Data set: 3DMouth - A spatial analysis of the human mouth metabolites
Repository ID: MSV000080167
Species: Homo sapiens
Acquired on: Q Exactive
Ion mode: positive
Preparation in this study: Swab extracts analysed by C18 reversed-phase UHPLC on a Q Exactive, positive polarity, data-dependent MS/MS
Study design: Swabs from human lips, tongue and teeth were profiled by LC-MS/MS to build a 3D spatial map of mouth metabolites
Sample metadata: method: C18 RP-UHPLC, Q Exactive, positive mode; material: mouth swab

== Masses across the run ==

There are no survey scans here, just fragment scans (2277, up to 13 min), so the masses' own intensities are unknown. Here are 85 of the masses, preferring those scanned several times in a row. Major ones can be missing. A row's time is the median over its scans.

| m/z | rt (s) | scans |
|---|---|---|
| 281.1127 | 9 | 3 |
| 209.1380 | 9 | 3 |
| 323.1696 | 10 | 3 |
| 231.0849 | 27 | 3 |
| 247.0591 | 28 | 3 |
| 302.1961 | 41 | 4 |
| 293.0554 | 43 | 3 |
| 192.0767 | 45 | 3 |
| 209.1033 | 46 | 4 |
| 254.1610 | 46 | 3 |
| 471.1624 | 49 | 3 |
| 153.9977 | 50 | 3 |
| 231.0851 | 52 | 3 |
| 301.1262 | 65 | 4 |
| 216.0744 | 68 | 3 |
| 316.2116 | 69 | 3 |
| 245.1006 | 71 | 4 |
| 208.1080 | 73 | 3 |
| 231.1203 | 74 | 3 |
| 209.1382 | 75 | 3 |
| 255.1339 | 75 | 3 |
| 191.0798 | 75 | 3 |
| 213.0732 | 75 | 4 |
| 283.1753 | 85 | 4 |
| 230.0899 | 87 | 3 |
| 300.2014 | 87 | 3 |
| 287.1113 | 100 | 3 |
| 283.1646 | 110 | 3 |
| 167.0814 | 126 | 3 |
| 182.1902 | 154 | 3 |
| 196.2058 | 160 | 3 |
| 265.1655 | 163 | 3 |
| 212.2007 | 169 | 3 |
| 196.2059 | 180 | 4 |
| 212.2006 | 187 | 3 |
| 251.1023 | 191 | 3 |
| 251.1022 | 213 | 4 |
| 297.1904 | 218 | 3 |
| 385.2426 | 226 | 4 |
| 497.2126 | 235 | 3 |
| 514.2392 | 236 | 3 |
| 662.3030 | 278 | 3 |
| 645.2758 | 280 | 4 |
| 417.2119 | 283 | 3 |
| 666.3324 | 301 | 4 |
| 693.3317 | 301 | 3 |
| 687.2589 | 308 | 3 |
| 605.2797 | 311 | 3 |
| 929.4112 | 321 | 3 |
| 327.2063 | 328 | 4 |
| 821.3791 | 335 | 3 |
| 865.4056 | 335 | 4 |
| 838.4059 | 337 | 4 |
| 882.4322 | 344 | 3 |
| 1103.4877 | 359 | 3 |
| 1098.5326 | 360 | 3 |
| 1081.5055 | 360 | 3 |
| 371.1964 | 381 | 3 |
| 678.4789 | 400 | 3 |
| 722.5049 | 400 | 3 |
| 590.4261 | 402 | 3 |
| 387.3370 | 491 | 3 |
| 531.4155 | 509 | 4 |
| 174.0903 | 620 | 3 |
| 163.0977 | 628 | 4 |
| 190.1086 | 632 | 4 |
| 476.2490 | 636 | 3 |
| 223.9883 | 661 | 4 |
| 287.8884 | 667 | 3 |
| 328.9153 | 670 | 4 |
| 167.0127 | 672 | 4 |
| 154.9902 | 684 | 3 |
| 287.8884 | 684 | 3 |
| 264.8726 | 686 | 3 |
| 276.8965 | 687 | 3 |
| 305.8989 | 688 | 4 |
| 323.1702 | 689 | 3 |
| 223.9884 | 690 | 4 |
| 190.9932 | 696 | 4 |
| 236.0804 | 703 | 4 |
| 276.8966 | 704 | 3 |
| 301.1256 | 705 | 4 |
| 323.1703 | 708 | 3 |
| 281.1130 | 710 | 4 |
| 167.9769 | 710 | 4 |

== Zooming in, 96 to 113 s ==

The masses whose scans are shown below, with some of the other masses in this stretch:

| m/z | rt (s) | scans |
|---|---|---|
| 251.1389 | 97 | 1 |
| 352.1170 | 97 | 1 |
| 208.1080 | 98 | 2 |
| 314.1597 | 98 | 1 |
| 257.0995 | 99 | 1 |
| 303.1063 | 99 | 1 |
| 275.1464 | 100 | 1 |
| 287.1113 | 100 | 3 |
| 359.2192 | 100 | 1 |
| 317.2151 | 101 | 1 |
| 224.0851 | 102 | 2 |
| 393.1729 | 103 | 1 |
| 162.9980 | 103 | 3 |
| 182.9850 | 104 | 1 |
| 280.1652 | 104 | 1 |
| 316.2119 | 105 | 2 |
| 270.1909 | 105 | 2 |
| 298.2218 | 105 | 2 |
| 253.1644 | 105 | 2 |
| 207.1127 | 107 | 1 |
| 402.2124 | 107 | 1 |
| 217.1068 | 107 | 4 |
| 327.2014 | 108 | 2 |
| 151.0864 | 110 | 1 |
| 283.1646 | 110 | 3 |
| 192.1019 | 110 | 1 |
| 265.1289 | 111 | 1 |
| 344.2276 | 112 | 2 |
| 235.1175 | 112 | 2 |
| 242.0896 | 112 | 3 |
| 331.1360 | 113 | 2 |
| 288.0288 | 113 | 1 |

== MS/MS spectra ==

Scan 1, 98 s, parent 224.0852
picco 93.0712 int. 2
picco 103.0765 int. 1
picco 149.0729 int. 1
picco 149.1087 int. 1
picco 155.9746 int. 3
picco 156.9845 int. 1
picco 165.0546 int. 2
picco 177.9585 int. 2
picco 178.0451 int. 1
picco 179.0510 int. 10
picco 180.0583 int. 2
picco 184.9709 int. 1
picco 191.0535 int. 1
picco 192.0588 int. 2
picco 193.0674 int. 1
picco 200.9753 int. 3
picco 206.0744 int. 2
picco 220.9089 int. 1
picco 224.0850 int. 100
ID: Likely calcium adduct ion: CaC8H21O2Cl+.

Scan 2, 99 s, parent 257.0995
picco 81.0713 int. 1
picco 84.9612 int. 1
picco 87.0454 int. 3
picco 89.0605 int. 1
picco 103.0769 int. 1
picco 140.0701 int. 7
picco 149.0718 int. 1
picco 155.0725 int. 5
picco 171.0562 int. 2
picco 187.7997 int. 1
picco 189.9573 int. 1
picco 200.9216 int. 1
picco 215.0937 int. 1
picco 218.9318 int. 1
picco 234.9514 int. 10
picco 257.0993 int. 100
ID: Best ion formula, uncertain: C10H18NaO6+. Another ion of the same compound would help confirm this.

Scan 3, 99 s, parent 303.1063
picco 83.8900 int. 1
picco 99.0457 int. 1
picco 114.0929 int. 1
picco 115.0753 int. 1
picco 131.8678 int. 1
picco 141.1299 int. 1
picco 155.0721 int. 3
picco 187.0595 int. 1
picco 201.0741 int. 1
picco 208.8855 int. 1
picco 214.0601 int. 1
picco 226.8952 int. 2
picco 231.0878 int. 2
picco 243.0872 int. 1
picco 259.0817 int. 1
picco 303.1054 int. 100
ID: C11H20NaO8+; most likely C11H20O8 as [M+Na]+. No structure assigned. This scan alone may not settle the call.
Assigned peaks: m/z 99.0457 C5H7O2+ | m/z 115.0753 C6H11O2+ | m/z 231.0878 C10H15O6+ | m/z 303.1054 precursor

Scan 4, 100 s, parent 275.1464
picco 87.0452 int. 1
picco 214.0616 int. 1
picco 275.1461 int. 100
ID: Ion formula C11H24NaO6+; adduct and structure open. Another ion of the same compound would help confirm this.

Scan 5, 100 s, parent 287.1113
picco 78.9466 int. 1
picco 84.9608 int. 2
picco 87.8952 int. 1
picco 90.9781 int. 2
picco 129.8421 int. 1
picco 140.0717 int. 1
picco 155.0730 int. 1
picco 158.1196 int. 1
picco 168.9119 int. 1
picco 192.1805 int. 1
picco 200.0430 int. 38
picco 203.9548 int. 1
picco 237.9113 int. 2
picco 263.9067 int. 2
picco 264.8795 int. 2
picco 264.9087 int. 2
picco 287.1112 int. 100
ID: C12H16N4NaO3+; most likely C12H16N4O3 as [M+Na]+. No structure assigned. Another ion of the same compound would help confirm this.
Assigned peaks: m/z 90.9781 C3NaO2+ | m/z 200.0430 C8H7N3NaO2+ | m/z 287.1112 precursor

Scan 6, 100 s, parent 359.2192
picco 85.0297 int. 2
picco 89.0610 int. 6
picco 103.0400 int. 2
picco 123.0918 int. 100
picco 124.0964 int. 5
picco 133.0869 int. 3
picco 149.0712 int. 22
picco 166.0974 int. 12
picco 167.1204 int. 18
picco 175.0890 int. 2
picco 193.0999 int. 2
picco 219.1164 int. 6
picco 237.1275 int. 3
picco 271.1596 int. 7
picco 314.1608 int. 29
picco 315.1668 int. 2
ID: Best ion formula, uncertain: C18H27N6O2+.
Assigned peaks: m/z 123.0918 C7H11N2+ | m/z 149.0712 C8H9N2O+ | m/z 166.0974 C8H12N3O+ | m/z 314.1608 C16H20N5O2+

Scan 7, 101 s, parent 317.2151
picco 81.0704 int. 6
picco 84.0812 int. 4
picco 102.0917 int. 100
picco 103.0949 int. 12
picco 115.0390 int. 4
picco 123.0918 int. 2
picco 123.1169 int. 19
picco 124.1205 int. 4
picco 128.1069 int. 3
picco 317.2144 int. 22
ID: C16H30NO5+; most likely C16H29NO5 as [M+H]+. No structure assigned. The selected precursor is its M+1 isotope peak.

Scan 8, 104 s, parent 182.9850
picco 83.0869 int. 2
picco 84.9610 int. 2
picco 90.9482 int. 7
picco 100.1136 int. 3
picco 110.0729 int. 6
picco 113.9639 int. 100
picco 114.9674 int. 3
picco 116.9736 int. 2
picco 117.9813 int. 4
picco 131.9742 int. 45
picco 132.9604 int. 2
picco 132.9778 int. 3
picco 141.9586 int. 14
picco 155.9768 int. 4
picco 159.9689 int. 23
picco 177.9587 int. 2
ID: Reads as inorganic or metal-containing ion.

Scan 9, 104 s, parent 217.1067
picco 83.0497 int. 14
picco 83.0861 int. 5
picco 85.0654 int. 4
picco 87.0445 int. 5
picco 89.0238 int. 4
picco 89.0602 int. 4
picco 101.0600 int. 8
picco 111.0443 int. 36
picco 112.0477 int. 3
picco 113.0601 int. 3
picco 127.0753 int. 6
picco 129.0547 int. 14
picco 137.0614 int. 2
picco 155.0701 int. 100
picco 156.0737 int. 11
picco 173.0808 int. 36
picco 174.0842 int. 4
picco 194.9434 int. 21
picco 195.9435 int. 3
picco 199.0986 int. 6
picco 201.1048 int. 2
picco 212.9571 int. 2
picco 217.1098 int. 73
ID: Best ion formula, uncertain: C10H17O5+.
Assigned peaks: m/z 83.0497 C5H7O+ | m/z 83.0861 C6H11+ | m/z 87.0445 C4H7O2+ | m/z 101.0600 C5H9O2+ | m/z 111.0443 C6H7O2+ | m/z 127.0753 C7H11O2+ | m/z 129.0547 C6H9O3+ | m/z 173.0808 C8H13O4+ | m/z 199.0986 C10H15O4+ | m/z 217.1098 precursor

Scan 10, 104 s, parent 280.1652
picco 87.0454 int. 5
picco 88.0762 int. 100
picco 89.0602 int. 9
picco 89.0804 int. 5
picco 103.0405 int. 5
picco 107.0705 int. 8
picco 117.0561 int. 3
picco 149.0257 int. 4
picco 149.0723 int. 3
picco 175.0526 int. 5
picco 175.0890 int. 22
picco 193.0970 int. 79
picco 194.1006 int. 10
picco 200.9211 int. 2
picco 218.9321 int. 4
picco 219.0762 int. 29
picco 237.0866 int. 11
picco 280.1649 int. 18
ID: Best ion formula, uncertain: C14H22N3O3+.
Assigned peaks: m/z 87.0454 C4H7O2+ | m/z 88.0762 C4H10NO+ | m/z 103.0405 C4H7O3+ | m/z 107.0705 C4H11O3+ | m/z 175.0890 C10H11N2O+ | m/z 193.0970 C10H13N2O2+ | m/z 280.1649 precursor

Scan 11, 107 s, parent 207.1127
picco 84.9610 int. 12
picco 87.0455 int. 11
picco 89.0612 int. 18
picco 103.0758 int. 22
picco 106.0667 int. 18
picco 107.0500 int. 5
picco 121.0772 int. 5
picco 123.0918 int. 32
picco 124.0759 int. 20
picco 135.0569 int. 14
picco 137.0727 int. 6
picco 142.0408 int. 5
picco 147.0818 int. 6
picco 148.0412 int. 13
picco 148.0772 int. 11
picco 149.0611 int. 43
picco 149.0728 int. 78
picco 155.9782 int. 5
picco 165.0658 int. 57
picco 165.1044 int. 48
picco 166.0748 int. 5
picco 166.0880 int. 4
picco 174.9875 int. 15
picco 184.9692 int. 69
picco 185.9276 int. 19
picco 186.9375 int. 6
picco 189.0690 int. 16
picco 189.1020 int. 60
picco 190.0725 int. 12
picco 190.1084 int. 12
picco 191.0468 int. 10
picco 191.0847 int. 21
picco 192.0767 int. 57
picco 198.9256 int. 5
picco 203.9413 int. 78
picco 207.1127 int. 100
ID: C11H15N2O2+; most likely C11H14N2O2 as [M+H]+. No structure assigned.
Assigned peaks: m/z 87.0455 C4H7O2+ | m/z 103.0758 C5H11O2+ | m/z 106.0667 C7H8N+ | m/z 107.0500 C7H7O+ | m/z 121.0772 C7H9N2+ | m/z 123.0918 C7H11N2+ | m/z 124.0759 C7H10NO+ | m/z 135.0569 C7H7N2O+ | m/z 137.0727 C7H9N2O+ | m/z 147.0818 C10H11O+ | m/z 148.0412 C8H6NO2+ | m/z 148.0772 C9H10NO+ | m/z 149.0611 C9H9O2+ | m/z 149.0728 C8H9N2O+ | m/z 165.0658 C8H9N2O2+ | m/z 165.1044 C9H13N2O+ | m/z 166.0880 C9H12NO2+ | m/z 189.1020 C11H13N2O+ | m/z 207.1127 precursor

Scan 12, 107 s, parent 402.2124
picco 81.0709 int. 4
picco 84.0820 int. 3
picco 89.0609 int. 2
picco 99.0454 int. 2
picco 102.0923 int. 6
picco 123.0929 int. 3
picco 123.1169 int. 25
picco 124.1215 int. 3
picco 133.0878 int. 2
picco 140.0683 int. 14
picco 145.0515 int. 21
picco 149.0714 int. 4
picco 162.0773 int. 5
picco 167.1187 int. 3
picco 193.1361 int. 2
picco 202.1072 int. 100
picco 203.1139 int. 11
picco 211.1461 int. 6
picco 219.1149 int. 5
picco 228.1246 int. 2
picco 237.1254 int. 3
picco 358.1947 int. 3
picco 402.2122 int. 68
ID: C19H32NO8+; most likely C19H31NO8 as [M+H]+. No structure assigned. Likely class: Carboxylic acids and derivatives.
Structure candidates for C19H31NO8 [M+H]+, most likely first: CC1(C)CC(OC(=O)CCC(=O)O)CC(C)(C)N1CCOC(=O)CCC(=O)O (in silico) (0.22) | something else (0.78)
Assigned peaks: m/z 102.0923 C5H12NO+ | m/z 123.1169 C9H15+ | m/z 145.0515 C6H9O4+ | m/z 162.0773 C6H12NO4+ | m/z 202.1072 C9H16NO4+ | m/z 219.1149 C17H15+ | m/z 402.2122 precursor

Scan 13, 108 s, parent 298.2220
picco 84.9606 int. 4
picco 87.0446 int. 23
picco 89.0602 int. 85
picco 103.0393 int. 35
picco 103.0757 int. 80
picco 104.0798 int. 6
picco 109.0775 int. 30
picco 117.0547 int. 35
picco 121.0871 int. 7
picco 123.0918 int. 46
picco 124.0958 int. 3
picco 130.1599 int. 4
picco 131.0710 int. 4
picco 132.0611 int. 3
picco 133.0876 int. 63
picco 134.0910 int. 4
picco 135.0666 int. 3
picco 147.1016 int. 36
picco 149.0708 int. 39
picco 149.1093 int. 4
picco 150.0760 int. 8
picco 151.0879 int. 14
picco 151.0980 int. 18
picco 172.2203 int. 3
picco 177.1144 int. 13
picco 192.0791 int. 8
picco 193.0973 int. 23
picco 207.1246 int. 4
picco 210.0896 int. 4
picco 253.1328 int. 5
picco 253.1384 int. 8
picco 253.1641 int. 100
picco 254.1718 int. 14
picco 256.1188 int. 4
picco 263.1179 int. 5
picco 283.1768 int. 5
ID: Best ion formula, uncertain: C13H32NO6+.
Assigned peaks: m/z 87.0446 C4H7O2+ | m/z 89.0602 C4H9O2+ | m/z 103.0393 C4H7O3+ | m/z 103.0757 C5H11O2+ | m/z 117.0547 C5H9O3+ | m/z 121.0871 C5H13O3+ | m/z 147.1016 C7H15O3+ | m/z 151.0980 C6H15O4+ | m/z 253.1641 C11H25O6+

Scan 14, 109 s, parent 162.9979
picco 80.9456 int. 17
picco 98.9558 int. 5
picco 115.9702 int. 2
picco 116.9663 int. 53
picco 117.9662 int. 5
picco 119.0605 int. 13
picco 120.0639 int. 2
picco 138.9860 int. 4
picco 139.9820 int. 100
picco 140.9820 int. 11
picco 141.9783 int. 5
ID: Reads as inorganic or metal-containing ion.

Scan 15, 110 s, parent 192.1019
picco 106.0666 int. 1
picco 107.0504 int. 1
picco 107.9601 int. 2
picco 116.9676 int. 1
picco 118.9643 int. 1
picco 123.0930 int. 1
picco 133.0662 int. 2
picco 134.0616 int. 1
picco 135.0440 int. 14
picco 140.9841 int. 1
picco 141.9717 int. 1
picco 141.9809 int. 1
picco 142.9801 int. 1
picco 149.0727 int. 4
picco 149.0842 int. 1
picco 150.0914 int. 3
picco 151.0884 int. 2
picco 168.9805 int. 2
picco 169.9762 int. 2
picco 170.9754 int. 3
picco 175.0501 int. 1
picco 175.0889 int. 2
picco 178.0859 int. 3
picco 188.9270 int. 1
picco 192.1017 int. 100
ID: Best ion formula, uncertain: C11H14NO2+. This scan alone may not settle the call.
Assigned peaks: m/z 106.0666 C7H8N+ | m/z 107.0504 C7H7O+ | m/z 133.0662 C9H9O+ | m/z 134.0616 C8H8NO+ | m/z 135.0440 C8H7O2+ | m/z 150.0914 C9H12NO+ | m/z 178.0859 C10H12NO2+ | m/z 192.1017 precursor

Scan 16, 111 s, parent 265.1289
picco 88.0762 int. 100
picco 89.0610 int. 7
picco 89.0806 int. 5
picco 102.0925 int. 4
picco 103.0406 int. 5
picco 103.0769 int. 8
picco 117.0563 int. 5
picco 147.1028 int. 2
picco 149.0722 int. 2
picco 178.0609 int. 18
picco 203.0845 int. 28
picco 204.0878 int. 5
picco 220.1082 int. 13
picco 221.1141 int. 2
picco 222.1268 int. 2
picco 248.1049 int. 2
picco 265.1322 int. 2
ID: C12H17N4O3+; most likely C12H16N4O3 as [M+H]+. No structure assigned.
Structure candidates for C12H16N4O3 [M+H]+, most likely first: NC(=O)Nc1cccc(NC(=O)N2CCOCC2)c1 (in silico) (0.10) | NC(=O)Nc1ccc(NC(=O)N2CCOCC2)cc1 (in silico) (0.03) | something else (0.87)
Assigned peaks: m/z 88.0762 C4H10NO+ | m/z 102.0925 C5H12NO+ | m/z 103.0406 C4H7O3+ | m/z 103.0769 C5H11O2+ | m/z 117.0563 C5H9O3+ | m/z 178.0609 C8H8N3O2+ | m/z 220.1082 C11H14N3O2+ | m/z 265.1322 precursor

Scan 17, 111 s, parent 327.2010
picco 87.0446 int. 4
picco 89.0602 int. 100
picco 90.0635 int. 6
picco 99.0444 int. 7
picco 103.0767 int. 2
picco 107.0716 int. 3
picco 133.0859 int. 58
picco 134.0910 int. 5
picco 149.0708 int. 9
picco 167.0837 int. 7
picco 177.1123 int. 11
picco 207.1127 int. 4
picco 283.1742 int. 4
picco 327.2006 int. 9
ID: Likely heptaethylene glycol, OCCOCCOCCOCCOCCOCCOCCO (C14H30O8, [M+H]+). Likely class: Organooxygen compounds.
Structure candidates for C14H30O8 [M+H]+, most likely first: heptaethylene glycol, OCCOCCOCCOCCOCCOCCOCCO (0.70) | something else (0.30)
Assigned peaks: m/z 87.0446 C4H7O2+ | m/z 89.0602 C4H9O2+ (*CCOCCO) | m/z 99.0444 C5H7O2+ | m/z 177.1123 C8H17O4+ (*CCOCCOCCOCCO) | m/z 327.2006 precursor

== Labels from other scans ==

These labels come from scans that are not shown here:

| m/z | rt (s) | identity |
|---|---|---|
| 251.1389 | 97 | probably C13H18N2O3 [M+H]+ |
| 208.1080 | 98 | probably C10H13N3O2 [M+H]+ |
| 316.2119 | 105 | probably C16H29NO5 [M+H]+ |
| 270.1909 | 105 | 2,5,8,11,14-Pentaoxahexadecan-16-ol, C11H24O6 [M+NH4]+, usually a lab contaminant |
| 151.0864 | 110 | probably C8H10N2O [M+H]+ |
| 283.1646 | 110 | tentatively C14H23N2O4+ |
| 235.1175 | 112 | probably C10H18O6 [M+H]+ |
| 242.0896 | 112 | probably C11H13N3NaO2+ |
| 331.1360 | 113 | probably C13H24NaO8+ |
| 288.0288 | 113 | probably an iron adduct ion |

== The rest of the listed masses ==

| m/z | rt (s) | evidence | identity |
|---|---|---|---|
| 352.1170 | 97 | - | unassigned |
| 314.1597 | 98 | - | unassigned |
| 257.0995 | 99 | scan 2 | tentatively C10H18NaO6+ |
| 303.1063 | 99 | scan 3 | probably C11H20O8 [M+Na]+ |
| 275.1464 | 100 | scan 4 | probably C11H24NaO6+ |
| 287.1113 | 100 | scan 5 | probably C12H16N4O3 [M+Na]+ |
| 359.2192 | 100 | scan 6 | tentatively C18H27N6O2+ |
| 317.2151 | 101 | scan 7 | perhaps an isotope peak of C16H30NO5+ |
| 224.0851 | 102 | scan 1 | probably a calcium adduct ion |
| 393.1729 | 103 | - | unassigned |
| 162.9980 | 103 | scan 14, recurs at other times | probably an inorganic or metal-containing ion (perhaps background, or a peak's tail) |
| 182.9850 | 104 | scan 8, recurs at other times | probably an inorganic or metal-containing ion (perhaps background, or a peak's tail) |
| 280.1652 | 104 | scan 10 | tentatively C14H22N3O3+ |
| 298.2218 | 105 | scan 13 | tentatively C13H32NO6+, in a PEG-type series, so probably a contaminant |
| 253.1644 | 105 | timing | probably [M+H]+ of the molecule that gives 270.1909 (2,5,8,11,14-Pentaoxahexadecan-16-ol), usually a lab contaminant |
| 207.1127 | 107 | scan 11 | probably C11H14N2O2 [M+H]+ |
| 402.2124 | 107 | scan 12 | probably C19H31NO8 [M+H]+ |
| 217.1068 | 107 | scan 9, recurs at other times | tentatively C10H17O5+ (perhaps background, or a peak's tail) |
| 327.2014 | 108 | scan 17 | likely heptaethylene glycol, C14H30O8 [M+H]+, usually a lab contaminant |
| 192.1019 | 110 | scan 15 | tentatively C11H14NO2+ |
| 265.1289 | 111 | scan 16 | probably C12H16N4O3 [M+H]+ |
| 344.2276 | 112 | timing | probably [M+NH4]+ of the molecule that gives 327.2014 (likely heptaethylene glycol), usually a lab contaminant |

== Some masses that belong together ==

- At 105 s, 2 masses probably come from one molecule, 2,5,8,11,14-Pentaoxahexadecan-16-ol (C11H24O6), usually a lab contaminant: 270.1909 [M+NH4]+ and 253.1644 [M+H]+.
- At 108 s, 2 masses probably come from one molecule, likely heptaethylene glycol (C14H30O8), usually a lab contaminant: 327.2014 [M+H]+ and 344.2276 [M+NH4]+.